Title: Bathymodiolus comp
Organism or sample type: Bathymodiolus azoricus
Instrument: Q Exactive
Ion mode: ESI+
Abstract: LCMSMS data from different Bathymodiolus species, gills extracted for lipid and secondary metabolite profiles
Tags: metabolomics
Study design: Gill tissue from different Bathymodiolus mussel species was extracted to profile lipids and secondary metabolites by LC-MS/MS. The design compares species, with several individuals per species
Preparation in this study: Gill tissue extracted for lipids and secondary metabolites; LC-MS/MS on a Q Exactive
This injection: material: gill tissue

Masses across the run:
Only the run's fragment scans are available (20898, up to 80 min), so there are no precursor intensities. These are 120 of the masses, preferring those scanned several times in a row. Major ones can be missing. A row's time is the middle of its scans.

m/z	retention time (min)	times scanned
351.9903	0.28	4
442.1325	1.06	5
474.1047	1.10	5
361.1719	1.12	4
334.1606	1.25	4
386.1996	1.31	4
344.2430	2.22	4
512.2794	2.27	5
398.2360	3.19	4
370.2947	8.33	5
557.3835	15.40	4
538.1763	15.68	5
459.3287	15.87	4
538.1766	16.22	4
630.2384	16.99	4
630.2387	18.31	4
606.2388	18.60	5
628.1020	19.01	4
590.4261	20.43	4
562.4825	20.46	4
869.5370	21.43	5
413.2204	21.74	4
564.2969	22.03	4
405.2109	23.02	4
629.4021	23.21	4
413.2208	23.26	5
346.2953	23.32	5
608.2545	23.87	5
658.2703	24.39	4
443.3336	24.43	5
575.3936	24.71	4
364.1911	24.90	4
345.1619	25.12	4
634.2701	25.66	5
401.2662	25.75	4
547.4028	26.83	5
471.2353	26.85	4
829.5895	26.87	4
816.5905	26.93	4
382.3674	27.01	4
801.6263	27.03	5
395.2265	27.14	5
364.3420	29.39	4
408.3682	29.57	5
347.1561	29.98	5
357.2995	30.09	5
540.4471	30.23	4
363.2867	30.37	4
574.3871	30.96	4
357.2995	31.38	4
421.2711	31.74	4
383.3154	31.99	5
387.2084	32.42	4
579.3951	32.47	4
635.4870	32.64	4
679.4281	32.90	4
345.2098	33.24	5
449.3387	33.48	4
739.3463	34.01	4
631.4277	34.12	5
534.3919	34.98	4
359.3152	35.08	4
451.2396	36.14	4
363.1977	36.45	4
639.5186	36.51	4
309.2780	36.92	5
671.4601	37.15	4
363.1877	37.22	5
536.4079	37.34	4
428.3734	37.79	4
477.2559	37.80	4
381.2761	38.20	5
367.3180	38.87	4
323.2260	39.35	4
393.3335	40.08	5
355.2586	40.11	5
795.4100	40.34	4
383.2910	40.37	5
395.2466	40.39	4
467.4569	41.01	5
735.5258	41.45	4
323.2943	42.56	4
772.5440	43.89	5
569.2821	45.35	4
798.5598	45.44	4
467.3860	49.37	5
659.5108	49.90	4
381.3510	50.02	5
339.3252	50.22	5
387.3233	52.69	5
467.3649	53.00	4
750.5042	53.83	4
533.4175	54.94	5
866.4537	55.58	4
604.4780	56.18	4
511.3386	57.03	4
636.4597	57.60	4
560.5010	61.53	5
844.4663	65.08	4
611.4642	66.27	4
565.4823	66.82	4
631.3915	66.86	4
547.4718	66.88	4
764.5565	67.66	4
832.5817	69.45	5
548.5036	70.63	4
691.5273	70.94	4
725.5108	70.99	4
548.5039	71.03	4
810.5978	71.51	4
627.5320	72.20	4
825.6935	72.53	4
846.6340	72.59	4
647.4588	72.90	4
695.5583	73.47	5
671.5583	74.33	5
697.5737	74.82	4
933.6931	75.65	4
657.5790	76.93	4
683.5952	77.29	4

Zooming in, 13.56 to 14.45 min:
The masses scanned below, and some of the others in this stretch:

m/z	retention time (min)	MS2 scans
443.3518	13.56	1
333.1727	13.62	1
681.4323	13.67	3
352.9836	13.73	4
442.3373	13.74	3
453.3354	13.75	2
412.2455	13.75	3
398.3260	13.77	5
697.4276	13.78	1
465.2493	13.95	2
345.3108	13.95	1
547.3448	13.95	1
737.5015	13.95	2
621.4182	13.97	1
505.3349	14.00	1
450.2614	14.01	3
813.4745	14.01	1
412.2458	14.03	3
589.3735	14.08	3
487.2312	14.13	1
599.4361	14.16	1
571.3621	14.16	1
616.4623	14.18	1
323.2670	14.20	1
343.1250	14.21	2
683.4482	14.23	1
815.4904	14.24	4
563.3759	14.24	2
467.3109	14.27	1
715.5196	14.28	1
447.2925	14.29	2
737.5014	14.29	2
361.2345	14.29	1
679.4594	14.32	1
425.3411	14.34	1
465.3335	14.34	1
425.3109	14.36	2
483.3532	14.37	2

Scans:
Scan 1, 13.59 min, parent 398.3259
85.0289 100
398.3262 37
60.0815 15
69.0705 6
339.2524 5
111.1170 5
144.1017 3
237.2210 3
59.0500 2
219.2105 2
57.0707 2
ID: Lipid: CAR 16:1 (C23H43NO4, [M+H]+). The chain is known only by its carbons and double bonds.
Assigned peaks: 60.0815 C3H10N+; 69.0705 C5H9+; 85.0289 C4H5O2+; 111.1170 C8H15+; 398.3262 precursor

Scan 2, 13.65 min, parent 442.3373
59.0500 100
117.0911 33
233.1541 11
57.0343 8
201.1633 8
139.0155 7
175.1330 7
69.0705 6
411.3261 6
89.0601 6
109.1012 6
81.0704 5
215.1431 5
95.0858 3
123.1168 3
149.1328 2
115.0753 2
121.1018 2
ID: [M+NH4]+ of C21H44O8; probably PPG (7), CC(O)COC(C)COC(C)COC(C)COC(C)COC(C)COC(C)CO or a near isomer. Estimated probability 0.88.
Assigned peaks: 57.0343 C3H5O+; 59.0500 C3H7O+; 69.0705 C5H9+; 81.0704 C6H9+; 89.0601 C4H9O2+; 109.1012 C8H13+; 117.0911 C6H13O2+; 175.1330 C9H19O3+; 201.1633 C15H21+; 215.1431 C15H19O+; 233.1541 C15H21O2+
Structure candidates for C21H44O8 [M+NH4]+, most likely first: PPG (7), CC(O)COC(C)COC(C)COC(C)COC(C)COC(C)COC(C)CO (0.32); CC(O)COCC(C)OCC(C)OCC(C)OCC(C)OCC(C)OCC(C)O (0.06); none of these (0.62)

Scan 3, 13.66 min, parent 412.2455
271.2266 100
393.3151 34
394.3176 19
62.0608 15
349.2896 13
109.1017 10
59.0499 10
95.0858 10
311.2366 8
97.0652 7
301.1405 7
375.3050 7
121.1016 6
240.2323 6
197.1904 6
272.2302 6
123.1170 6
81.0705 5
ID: Lipid: LPE 13:0 (C18H38NO7P, [M+H]+).
Assigned peaks: 59.0499 C3H7O+; 62.0608 C2H8NO+; 81.0705 C6H9+; 95.0858 C7H11+; 97.0652 C6H9O+; 109.1017 C8H13+; 121.1016 C9H13+; 123.1170 C9H15+; 197.1904 C13H25O+; 240.2323 C15H30NO+; 271.2266 C16H31O3+; 311.2366 C15H36O4P+

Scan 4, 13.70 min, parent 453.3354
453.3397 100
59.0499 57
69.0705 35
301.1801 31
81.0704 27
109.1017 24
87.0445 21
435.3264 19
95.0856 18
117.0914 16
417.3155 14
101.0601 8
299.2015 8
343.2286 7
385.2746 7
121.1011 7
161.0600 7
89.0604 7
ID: The ion is best explained as C30H45O3+.
Assigned peaks: 59.0499 C3H7O+; 69.0705 C5H9+; 81.0704 C6H9+; 87.0445 C4H7O2+; 95.0856 C7H11+; 101.0601 C5H9O2+; 109.1017 C8H13+; 117.0914 C6H13O2+; 121.1011 C9H13+; 161.0600 C10H9O2+; 299.2015 C20H27O2+; 301.1801 C19H25O3+; 343.2286 C22H31O3+; 385.2746 C25H37O3+ (loss of C5H8); 417.3155 C30H41O+ (loss of 2 H2O); 435.3264 C30H43O2+ (loss of H2O); 453.3397 precursor

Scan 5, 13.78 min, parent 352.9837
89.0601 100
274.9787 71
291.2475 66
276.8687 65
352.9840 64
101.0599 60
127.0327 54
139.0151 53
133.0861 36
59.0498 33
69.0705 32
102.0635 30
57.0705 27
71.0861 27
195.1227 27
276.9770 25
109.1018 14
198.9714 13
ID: By mass alone: 133.0861 C6H13O3+, 109.1018 C8H13+, 101.0599 C5H9O2+, 89.0601 C4H9O2+, 71.0861 C5H11+, 69.0705 C5H9+, 59.0498 C3H7O+, 57.0705 C4H9+.

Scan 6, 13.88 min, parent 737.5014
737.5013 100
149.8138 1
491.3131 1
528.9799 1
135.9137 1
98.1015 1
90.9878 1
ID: Ion formula C36H74NaO13+; adduct and structure open. This ion alone may not settle the call.

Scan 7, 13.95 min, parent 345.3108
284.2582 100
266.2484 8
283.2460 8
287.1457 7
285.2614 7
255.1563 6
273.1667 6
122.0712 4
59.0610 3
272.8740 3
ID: Tentative formulas, best first: C19H41N2O3+, score 0.37.

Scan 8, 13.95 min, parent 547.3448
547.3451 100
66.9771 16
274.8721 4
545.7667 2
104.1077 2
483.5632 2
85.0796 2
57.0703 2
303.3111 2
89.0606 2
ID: Ion formula C26H52NaO10+; adduct and structure open. This ion alone may not settle the call.

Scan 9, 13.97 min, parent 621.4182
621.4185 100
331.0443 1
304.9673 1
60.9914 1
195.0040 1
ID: Ion formula C30H62NaO11+; adduct and structure open. This ion alone may not settle the call.

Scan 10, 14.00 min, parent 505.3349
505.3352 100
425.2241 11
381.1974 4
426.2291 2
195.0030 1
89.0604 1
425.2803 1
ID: Ion formula C24H50NaO9+; adduct and structure open. This ion alone may not settle the call.

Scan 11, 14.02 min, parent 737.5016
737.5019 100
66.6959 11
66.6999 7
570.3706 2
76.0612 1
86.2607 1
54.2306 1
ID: Ion formula C36H74NaO13+; adduct and structure open. This ion alone may not settle the call.

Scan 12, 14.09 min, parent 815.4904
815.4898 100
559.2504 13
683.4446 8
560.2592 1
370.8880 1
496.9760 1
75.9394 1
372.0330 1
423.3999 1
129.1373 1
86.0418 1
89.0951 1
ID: Tentative composition C44H72NaO12+. A better scan would help confirm this.

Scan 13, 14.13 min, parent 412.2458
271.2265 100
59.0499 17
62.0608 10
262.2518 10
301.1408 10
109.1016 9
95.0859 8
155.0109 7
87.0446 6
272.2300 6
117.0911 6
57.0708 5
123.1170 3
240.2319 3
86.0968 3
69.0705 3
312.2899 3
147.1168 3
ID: lysophosphatidylethanolamine; LPE 13:0; C18H38NO7P; [M+H]+.
Assigned peaks: 57.0708 C4H9+; 59.0499 C3H7O+; 62.0608 C2H8NO+; 87.0446 C4H7O2+; 95.0859 C7H11+; 109.1016 C8H13+; 117.0911 C6H13O2+; 155.0109 C3H8O5P+; 271.2265 C16H31O3+; 301.1408 C11H26O7P+

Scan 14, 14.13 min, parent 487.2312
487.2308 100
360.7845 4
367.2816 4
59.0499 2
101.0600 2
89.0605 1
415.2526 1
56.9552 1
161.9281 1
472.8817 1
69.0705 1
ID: By mass alone: 101.0600 C5H9O2+, 89.0605 C4H9O2+, 69.0705 C5H9+, 59.0499 C3H7O+.

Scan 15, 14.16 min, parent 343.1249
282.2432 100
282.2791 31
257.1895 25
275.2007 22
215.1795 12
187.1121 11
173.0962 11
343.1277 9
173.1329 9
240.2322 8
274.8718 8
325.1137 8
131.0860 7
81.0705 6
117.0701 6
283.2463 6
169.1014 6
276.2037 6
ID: By mass alone: 131.0860 C10H11+, 117.0701 C9H9+, 81.0705 C6H9+.

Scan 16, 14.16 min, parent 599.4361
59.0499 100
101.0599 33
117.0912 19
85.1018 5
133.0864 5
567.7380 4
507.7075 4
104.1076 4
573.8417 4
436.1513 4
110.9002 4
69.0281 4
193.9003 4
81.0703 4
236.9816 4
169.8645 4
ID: Tentatively CC(O)COC(C)COC(C)COC(C)COC(C)COCC(C)OCC(C)OCC(C)OCC(C)OCC(C)O or a related isomer (C30H62O11, [M+H]+). Estimated probability 0.52.
Assigned peaks: 59.0499 C3H7O+; 85.1018 C6H13+; 101.0599 C5H9O2+; 117.0912 C6H13O2+; 133.0864 C6H13O3+

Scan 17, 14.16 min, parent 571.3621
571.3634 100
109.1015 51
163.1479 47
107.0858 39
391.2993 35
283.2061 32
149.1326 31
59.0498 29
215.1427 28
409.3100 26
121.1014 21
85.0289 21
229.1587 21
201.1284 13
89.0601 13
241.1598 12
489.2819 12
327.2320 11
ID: Tentative composition C34H51O7+. Estimated probability 0.81.
Assigned peaks: 59.0498 C3H7O+; 85.0289 C4H5O2+; 107.0858 C8H11+; 109.1015 C8H13+; 121.1014 C9H13+; 149.1326 C11H17+; 163.1479 C12H19+; 201.1284 C14H17O+; 215.1427 C15H19O+; 229.1587 C16H21O+; 241.1598 C17H21O+; 283.2061 C20H27O+; 327.2320 C22H31O2+; 391.2993 C28H39O+; 409.3100 C28H41O2+; 571.3634 precursor

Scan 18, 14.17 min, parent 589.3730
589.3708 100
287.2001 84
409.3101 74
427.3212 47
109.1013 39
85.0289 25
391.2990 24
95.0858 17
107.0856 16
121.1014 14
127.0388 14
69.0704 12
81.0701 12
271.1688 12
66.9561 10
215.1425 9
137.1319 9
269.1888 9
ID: Mass differences fit C6H10O5 to 427.3212, C6H12O6 to 409.3101. By mass alone: 121.1014 C9H13+, 109.1013 C8H13+, 107.0856 C8H11+, 95.0858 C7H11+, 85.0289 C4H5O2+, 81.0701 C6H9+, 69.0704 C5H9+. Tentative formulas, best first: C27H58O11P+, score 0.21.

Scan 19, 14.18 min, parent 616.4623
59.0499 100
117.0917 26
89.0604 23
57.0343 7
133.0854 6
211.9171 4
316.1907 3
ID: PPG (10), CC(O)COC(C)COC(C)COC(C)COC(C)COC(C)COC(C)COC(C)COC(C)COC(C)CO or a close isomer (C30H62O11, [M+NH4]+). Estimated probability 0.96.
Assigned peaks: 57.0343 C3H5O+; 59.0499 C3H7O+; 89.0604 C4H9O2+; 117.0917 C6H13O2+; 133.0854 C6H13O3+
Structure candidates for C30H62O11 [M+NH4]+, most likely first: PPG (10), CC(O)COC(C)COC(C)COC(C)COC(C)COC(C)COC(C)COC(C)COC(C)COC(C)CO (0.34); none of these (0.66)

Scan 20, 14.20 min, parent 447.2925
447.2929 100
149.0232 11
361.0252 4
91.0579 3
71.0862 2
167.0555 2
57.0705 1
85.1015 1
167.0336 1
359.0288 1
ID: Tentative composition C21H44NaO8+. This ion alone may not settle the call.

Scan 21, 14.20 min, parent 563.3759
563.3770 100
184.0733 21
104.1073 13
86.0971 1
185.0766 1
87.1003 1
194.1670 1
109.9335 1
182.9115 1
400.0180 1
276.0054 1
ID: By mass alone: 104.1073 C5H14NO+, 86.0971 C5H12N+.

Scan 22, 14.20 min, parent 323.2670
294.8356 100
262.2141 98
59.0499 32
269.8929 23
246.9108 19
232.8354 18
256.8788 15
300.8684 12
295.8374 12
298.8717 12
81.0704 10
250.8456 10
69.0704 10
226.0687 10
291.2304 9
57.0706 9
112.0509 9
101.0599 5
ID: By mass alone: 112.0509 C4H6N3O+, 101.0599 C5H9O2+, 81.0704 C6H9+, 69.0704 C5H9+, 59.0499 C3H7O+, 57.0706 C4H9+.

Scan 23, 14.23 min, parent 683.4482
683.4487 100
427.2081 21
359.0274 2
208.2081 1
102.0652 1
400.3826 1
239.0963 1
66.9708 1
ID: Tentative composition C39H64NaO8+. A better scan would help confirm this.

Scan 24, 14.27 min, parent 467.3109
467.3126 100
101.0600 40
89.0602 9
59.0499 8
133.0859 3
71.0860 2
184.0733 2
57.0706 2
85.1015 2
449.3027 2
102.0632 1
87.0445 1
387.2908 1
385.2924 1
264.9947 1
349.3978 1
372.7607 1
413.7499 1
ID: By mass alone: 101.0600 C5H9O2+, 89.0602 C4H9O2+, 71.0860 C5H11+, 59.0499 C3H7O+.

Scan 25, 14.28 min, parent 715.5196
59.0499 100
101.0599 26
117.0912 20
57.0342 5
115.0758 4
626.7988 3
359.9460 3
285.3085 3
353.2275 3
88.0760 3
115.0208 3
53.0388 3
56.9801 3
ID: [M+H]+ of C36H74O13, probably PPG (12), CC(O)COC(C)COC(C)COC(C)COC(C)COC(C)COC(C)COC(C)COC(C)COC(C)COC(C)COC(C)CO. Estimated probability 0.89.
Assigned peaks: 57.0342 C3H5O+; 59.0499 C3H7O+; 101.0599 C5H9O2+; 117.0912 C6H13O2+
Structure candidates for C36H74O13 [M+H]+, most likely first: PPG (12), CC(O)COC(C)COC(C)COC(C)COC(C)COC(C)COC(C)COC(C)COC(C)COC(C)COC(C)COC(C)CO (0.89); none of these (0.11)

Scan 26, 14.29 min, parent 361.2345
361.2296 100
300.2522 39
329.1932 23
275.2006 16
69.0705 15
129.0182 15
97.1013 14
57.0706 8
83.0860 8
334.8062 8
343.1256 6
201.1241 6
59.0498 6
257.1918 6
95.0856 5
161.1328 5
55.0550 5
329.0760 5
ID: By mass alone: 161.1328 C12H17+, 97.1013 C7H13+, 95.0856 C7H11+, 83.0860 C6H11+, 69.0705 C5H9+, 59.0498 C3H7O+, 57.0706 C4H9+, 55.0550 C4H7+.

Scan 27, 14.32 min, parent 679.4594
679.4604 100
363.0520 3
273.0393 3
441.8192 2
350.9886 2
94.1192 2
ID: Ion formula C33H68NaO12+; adduct and structure open. This ion alone may not settle the call.

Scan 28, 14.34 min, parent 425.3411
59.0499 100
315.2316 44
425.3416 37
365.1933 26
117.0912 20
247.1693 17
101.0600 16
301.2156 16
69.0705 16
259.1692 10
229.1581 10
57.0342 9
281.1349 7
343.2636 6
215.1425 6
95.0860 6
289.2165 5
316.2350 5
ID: Ion formula C29H45O2+; adduct and structure open. Estimated probability 0.95.
Assigned peaks: 57.0342 C3H5O+; 59.0499 C3H7O+; 69.0705 C5H9+; 95.0860 C7H11+; 101.0600 C5H9O2+; 117.0912 C6H13O2+; 247.1693 C16H23O2+; 259.1692 C17H23O2+; 289.2165 C19H29O2+; 315.2316 C21H31O2+; 343.2636 C23H35O2+ (loss of C6H10); 425.3416 precursor

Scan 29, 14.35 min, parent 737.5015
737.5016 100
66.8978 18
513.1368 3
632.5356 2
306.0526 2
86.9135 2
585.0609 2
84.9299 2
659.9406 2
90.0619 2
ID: Ion formula C36H74NaO13+; adduct and structure open. This ion alone may not settle the call.

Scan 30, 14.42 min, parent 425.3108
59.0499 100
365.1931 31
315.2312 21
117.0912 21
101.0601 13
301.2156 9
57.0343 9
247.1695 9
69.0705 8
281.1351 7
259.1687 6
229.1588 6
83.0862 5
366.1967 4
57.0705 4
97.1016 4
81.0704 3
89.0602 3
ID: [M+H]+ of C21H44O8; probably PPG (7), CC(O)COC(C)COC(C)COC(C)COC(C)COC(C)COC(C)CO or a near isomer. Estimated probability 0.87.
Assigned peaks: 57.0343 C3H5O+; 59.0499 C3H7O+; 69.0705 C5H9+; 83.0862 C6H11+; 101.0601 C5H9O2+; 117.0912 C6H13O2+; 229.1588 C16H21O+
Structure candidates for C21H44O8 [M+H]+, most likely first: PPG (7), CC(O)COC(C)COC(C)COC(C)COC(C)COC(C)COC(C)CO (0.25); CC(O)COCC(C)OCC(C)OCC(C)OCC(C)OCC(C)OCC(C)O (0.06); none of these (0.69)

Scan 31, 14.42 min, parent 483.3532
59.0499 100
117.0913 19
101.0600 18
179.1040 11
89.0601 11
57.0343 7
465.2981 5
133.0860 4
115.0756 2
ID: Tentatively PPG (8), CC(O)COC(C)COC(C)COC(C)COC(C)COC(C)COC(C)COC(C)CO (C24H50O9, [M+H]+). Estimated probability 0.57. Class: Organooxygen compounds.
Assigned peaks: 57.0343 C3H5O+; 59.0499 C3H7O+; 89.0601 C4H9O2+; 101.0600 C5H9O2+; 117.0913 C6H13O2+
Structure candidates for C24H50O9 [M+H]+, most likely first: PPG (8), CC(O)COC(C)COC(C)COC(C)COC(C)COC(C)COC(C)COC(C)CO (0.57); none of these (0.43)

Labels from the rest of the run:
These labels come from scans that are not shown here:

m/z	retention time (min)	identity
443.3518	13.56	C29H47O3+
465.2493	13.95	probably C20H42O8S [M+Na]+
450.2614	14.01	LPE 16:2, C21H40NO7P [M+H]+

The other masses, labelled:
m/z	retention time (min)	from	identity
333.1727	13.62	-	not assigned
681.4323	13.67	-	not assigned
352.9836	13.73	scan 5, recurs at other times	not assigned (perhaps background, or a peak's tail)
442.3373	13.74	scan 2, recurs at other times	likely PPG (7) or an isomer, C21H44O8 [M+NH4]+, usually a lab contaminant (perhaps background, or a peak's tail)
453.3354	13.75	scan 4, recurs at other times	C30H45O3+ (perhaps background, or a peak's tail)
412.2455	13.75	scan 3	LPE 13:0, C18H38NO7P [M+H]+
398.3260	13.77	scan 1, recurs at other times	CAR 16:1, C23H43NO4 [M+H]+ (perhaps background, or a peak's tail)
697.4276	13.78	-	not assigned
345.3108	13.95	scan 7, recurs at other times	not assigned (perhaps background, or a peak's tail)
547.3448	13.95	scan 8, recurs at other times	probably C26H52NaO10+ (perhaps background, or a peak's tail)
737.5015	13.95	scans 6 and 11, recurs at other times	probably C36H74NaO13+ (perhaps background, or a peak's tail)
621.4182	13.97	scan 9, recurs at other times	probably C30H62NaO11+ (perhaps background, or a peak's tail)
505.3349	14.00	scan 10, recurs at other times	probably C24H50NaO9+ (perhaps background, or a peak's tail)
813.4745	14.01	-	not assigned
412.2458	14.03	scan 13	LPE 13:0, C18H38NO7P [M+H]+
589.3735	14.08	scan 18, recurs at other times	not assigned (perhaps background, or a peak's tail)
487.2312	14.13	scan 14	not assigned
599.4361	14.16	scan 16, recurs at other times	tentatively CC(O)COC(C)COC(C)COC(C)COC(C)COCC(C)OCC(C)OCC(C)OCC(C)OCC(C)O or an isomer, C30H62O11 [M+H]+, usually a lab contaminant (perhaps background, or a peak's tail)
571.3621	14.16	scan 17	tentatively C34H51O7+
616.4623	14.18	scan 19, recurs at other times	PPG (10) or an isomer, C30H62O11 [M+NH4]+, usually a lab contaminant (perhaps background, or a peak's tail)
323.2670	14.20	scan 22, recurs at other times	not assigned (perhaps background, or a peak's tail)
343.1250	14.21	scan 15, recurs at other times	not assigned (perhaps background, or a peak's tail)
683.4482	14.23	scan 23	tentatively C39H64NaO8+
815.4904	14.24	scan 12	tentatively C44H72NaO12+
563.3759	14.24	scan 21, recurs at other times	not assigned (perhaps background, or a peak's tail)
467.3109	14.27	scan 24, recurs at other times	not assigned (perhaps background, or a peak's tail)
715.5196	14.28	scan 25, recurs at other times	likely PPG (12), C36H74O13 [M+H]+, usually a lab contaminant (perhaps background, or a peak's tail)
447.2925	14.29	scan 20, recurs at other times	tentatively C21H44NaO8+ (perhaps background, or a peak's tail)
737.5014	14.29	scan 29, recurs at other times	probably C36H74NaO13+ (perhaps background, or a peak's tail)
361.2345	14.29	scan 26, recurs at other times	not assigned (perhaps background, or a peak's tail)
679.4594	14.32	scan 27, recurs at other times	probably C33H68NaO12+ (perhaps background, or a peak's tail)
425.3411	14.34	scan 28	C29H45O2+
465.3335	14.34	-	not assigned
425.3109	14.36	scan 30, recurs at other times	likely PPG (7) or an isomer, C21H44O8 [M+H]+, usually a lab contaminant (perhaps background, or a peak's tail)
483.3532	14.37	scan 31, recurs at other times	tentatively PPG (8), C24H50O9 [M+H]+, usually a lab contaminant (perhaps background, or a peak's tail)